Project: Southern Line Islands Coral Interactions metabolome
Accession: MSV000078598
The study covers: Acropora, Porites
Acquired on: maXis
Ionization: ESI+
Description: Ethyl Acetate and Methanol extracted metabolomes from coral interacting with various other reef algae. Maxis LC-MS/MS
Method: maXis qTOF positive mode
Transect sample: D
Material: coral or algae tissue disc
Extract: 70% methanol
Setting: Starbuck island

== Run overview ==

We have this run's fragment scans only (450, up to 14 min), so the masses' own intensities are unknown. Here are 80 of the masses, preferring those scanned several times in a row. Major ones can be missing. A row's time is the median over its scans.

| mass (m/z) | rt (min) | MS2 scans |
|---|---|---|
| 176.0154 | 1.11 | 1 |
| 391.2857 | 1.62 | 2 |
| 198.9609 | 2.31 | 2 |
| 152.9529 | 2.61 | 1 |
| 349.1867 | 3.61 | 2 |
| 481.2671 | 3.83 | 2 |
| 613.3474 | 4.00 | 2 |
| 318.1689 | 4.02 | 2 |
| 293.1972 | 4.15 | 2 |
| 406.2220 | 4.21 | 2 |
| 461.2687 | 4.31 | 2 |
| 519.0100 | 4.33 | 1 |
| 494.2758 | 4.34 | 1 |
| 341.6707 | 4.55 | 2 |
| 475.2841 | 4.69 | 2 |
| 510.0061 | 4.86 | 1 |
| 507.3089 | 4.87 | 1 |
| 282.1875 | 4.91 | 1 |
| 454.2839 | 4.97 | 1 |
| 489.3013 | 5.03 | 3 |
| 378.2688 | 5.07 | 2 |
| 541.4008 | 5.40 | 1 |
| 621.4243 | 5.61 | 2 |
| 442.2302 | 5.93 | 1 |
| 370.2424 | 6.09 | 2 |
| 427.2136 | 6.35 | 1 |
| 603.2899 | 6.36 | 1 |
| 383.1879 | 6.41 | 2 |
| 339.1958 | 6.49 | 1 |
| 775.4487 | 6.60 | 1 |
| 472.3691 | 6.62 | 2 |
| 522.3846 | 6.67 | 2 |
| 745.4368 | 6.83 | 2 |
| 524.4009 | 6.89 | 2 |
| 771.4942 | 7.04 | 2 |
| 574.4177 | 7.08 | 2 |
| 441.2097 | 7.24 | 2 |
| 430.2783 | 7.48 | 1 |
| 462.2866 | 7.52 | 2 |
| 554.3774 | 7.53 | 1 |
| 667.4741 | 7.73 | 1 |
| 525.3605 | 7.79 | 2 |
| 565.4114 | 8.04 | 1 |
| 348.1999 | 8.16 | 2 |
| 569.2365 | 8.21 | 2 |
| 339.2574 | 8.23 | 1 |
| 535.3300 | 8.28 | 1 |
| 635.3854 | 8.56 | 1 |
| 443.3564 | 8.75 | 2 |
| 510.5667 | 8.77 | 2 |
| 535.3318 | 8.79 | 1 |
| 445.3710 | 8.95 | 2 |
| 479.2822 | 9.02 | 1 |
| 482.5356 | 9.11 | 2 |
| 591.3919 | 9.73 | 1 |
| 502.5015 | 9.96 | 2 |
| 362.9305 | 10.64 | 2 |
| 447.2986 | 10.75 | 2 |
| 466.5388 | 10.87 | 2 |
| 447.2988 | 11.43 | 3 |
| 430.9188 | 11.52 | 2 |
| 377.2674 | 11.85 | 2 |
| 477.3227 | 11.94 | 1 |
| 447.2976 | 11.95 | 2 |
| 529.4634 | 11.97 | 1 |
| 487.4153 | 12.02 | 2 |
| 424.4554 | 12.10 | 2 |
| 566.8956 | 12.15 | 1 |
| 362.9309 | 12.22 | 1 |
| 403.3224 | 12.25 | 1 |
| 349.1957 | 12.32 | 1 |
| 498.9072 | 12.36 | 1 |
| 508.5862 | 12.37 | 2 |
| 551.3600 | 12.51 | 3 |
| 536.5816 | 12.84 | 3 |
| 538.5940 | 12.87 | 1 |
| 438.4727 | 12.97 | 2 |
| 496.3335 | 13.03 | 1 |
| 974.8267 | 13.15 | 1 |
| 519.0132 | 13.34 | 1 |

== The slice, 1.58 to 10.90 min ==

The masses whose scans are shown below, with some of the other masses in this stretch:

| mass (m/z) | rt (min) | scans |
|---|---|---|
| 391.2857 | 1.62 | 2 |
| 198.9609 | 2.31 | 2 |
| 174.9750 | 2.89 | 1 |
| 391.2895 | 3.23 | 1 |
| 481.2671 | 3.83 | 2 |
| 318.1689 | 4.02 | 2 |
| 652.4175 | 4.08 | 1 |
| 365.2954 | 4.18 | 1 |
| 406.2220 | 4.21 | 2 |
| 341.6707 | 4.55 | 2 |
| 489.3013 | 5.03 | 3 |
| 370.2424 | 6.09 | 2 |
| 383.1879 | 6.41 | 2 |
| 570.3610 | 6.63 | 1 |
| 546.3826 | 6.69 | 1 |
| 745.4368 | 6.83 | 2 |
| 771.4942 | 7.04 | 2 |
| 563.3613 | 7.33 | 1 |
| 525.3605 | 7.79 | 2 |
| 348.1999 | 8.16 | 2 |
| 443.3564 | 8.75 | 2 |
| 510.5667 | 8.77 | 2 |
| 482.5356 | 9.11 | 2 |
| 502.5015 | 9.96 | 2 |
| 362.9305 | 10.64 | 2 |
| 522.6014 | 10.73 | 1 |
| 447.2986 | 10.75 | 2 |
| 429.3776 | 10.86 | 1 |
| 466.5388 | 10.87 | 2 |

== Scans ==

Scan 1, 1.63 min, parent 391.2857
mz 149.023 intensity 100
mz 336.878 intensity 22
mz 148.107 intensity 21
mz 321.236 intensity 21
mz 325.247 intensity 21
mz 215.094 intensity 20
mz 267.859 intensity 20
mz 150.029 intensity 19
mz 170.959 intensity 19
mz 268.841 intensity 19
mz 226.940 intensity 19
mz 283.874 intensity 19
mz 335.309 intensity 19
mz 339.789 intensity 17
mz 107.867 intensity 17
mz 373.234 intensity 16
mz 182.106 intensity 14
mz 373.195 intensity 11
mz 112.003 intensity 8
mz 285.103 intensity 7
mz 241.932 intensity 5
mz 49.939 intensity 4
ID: Ion formula probably C24H39O4+. A better scan would help confirm this. Much of the strong signal is not assigned to this ion.

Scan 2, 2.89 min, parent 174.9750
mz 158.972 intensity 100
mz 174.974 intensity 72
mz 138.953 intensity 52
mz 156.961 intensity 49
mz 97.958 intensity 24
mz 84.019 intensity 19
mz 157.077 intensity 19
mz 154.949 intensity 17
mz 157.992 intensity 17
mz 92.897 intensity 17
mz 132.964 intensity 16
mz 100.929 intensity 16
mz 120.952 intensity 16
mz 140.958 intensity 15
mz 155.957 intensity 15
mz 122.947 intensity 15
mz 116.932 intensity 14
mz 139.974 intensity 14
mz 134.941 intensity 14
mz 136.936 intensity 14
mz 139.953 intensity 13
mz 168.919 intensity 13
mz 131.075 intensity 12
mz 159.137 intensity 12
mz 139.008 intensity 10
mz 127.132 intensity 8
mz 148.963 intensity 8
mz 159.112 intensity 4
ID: Reads as inorganic or metal-containing ion. A better scan would help confirm this.

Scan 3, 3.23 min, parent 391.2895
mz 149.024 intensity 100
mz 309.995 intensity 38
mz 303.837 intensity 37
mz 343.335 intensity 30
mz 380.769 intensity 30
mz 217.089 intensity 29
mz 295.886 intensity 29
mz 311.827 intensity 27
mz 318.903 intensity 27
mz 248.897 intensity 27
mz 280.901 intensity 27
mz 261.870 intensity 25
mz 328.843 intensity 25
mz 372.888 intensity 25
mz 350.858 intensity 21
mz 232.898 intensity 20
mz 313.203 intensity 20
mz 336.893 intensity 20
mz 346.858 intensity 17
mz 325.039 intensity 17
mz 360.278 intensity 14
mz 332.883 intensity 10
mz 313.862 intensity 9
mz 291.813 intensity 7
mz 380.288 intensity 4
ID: Ion formula probably C24H39O4+. A better scan would help confirm this. Much of the strong signal is not assigned to this ion.

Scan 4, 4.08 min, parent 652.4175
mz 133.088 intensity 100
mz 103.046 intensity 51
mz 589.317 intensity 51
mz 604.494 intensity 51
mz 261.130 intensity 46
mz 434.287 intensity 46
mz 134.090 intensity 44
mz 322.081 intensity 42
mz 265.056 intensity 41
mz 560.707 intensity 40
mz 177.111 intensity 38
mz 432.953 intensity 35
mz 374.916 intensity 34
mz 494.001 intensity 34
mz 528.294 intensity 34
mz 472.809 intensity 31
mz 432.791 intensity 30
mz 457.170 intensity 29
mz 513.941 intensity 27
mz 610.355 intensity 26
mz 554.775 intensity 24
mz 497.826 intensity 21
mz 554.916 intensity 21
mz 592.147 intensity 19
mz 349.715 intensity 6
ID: Ion formula probably C28H62NO15+. A better scan would help confirm this. Much of the strong signal is not assigned to this ion.

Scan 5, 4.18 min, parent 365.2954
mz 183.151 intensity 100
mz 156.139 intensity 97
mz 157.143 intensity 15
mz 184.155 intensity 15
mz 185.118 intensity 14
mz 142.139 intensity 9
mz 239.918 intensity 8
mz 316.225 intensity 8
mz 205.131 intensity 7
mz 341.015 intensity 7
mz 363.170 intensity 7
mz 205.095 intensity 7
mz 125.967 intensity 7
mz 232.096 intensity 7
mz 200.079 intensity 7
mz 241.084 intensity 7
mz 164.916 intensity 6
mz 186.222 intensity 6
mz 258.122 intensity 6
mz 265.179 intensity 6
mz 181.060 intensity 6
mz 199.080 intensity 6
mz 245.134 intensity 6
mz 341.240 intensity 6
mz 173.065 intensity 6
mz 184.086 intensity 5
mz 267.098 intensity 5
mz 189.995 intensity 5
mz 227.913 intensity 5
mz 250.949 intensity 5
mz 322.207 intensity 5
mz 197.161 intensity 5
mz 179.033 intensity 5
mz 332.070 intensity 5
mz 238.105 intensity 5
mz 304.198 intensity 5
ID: Ion formula probably C20H37N4O2+. Another ion of the same compound would help confirm this.
Peak formulas, by exact mass: 205.131 C12H17N2O+ | 186.222 C12H28N+ | 184.086 C11H10N3+ | 183.151 C10H19N2O+ | 156.139 C9H18NO+

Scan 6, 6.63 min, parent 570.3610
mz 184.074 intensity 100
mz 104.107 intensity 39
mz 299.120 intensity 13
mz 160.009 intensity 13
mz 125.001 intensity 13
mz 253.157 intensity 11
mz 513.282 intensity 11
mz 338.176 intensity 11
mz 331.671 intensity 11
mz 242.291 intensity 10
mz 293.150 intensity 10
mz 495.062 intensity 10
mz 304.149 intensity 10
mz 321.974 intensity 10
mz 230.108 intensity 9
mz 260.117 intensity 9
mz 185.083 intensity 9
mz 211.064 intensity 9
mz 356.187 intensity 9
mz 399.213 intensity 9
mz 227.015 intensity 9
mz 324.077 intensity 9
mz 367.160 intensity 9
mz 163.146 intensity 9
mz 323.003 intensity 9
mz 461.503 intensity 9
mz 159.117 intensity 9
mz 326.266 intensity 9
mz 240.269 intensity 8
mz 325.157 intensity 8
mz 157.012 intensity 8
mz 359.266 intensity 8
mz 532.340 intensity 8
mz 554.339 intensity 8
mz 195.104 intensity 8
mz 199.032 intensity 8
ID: Ion formula probably C30H53NO7P+. A better scan would help confirm this.
Peak formulas, by exact mass: 532.340 C27H51NO7P+ (loss of C3H2) | 356.187 C14H31NO7P+ | 338.176 C14H29NO6P+ | 326.266 C19H36NO3+ | 325.157 C17H26O4P+ | 293.150 C13H26O5P+ | 240.269 C16H34N+ | 163.146 C12H19+ | 159.117 C12H15+ | 125.001 C2H6O4P+ | 104.107 C5H14NO+

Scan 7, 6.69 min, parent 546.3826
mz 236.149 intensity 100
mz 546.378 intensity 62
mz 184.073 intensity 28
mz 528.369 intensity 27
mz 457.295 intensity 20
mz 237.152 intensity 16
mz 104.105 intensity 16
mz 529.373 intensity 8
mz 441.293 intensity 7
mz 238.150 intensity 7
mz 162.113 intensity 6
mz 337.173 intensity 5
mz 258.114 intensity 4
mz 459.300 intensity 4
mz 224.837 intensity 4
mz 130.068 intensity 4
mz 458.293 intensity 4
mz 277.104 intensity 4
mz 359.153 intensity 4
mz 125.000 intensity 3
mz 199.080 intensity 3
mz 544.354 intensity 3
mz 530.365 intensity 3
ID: A weak lead: LDGTS 22:6, C32H51NO6, [M+H]+.
Peak formulas, by exact mass: 546.378 C32H52NO6+ (precursor) | 528.369 C32H50NO5+ (loss of H2O) | 457.295 C28H41O5+ (loss of C4H11NO) | 258.114 C15H16NO3+ | 236.149 C10H22NO5+ | 162.113 C7H16NO3+ | 104.105 C5H14NO+

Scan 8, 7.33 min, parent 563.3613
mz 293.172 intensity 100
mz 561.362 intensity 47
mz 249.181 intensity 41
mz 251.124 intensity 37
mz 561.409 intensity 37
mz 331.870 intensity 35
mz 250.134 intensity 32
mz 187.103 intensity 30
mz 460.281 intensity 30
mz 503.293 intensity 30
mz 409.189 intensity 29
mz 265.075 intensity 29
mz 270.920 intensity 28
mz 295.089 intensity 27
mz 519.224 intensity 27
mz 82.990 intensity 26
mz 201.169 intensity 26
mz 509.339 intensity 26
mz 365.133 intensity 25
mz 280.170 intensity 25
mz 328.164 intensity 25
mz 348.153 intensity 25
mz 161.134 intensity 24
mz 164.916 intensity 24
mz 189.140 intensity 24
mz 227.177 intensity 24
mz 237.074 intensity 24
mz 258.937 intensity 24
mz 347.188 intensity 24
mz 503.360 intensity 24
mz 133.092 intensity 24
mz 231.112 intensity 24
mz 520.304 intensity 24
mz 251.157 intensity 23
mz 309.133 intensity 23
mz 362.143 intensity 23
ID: Ion formula probably C30H52NaO8+. A better scan would help confirm this.

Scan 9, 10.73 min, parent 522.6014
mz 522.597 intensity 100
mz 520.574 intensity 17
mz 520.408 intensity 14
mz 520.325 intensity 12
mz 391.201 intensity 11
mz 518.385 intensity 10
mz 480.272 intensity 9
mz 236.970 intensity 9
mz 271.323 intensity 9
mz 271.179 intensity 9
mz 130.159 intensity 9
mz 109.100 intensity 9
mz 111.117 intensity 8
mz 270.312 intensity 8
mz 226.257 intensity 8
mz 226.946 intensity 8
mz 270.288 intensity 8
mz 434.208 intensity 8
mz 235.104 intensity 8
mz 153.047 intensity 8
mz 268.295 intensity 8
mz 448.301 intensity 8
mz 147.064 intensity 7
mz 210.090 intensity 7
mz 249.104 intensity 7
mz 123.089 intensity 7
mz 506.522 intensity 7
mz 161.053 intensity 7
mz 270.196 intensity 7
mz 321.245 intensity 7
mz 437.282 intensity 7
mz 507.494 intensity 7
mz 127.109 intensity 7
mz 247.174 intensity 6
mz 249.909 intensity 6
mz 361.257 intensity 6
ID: Ion formula probably C36H76N+. A better scan would help confirm this.

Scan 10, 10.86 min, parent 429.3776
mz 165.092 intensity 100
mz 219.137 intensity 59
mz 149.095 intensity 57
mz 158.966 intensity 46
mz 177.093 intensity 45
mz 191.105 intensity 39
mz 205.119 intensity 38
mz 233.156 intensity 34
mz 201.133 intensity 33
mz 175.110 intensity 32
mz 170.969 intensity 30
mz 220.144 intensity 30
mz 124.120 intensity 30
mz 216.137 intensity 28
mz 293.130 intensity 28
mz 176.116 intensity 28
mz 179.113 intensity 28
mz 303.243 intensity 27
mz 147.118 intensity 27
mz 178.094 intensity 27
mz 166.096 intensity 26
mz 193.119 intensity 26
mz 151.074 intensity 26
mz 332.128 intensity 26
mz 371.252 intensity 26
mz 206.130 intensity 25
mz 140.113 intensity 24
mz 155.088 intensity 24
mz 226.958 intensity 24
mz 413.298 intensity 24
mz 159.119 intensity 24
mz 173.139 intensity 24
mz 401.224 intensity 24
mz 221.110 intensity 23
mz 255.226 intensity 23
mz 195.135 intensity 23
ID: Ion formula probably C29H49O2+. A better scan would help confirm this. Much of the strong signal is not assigned to this ion.

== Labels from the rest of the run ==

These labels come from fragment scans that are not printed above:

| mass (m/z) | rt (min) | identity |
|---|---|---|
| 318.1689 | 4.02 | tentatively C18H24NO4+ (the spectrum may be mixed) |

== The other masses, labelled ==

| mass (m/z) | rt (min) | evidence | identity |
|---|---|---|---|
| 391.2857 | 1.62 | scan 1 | tentatively C24H39O4+ (the spectrum may be mixed) |
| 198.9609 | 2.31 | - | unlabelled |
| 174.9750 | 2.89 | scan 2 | probably an inorganic or metal-containing ion |
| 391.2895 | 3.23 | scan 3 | tentatively C24H39O4+ (the spectrum may be mixed) |
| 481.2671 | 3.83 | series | probably a PEG-type polymer or detergent, in a series with steps of C2H4O |
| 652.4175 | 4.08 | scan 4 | tentatively C28H62NO15+ (the spectrum may be mixed) |
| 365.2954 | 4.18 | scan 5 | tentatively C20H37N4O2+ |
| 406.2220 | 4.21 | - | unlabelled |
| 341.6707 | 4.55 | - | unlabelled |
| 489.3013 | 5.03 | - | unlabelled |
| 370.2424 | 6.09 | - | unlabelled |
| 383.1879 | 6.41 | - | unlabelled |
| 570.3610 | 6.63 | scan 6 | tentatively C30H53NO7P+ |
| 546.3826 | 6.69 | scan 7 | tentatively LDGTS 22:6, C32H51NO6 [M+H]+ |
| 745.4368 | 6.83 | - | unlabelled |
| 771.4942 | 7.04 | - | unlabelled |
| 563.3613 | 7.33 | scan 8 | tentatively C30H52NaO8+ |
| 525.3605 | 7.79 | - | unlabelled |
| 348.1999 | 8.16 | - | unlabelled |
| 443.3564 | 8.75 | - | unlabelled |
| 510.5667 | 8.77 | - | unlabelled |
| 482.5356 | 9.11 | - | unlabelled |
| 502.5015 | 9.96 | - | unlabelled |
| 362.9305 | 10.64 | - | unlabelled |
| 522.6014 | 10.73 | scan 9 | tentatively C36H76N+ |
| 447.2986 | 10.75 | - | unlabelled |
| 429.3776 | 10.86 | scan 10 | tentatively C29H49O2+ (the spectrum may be mixed) |
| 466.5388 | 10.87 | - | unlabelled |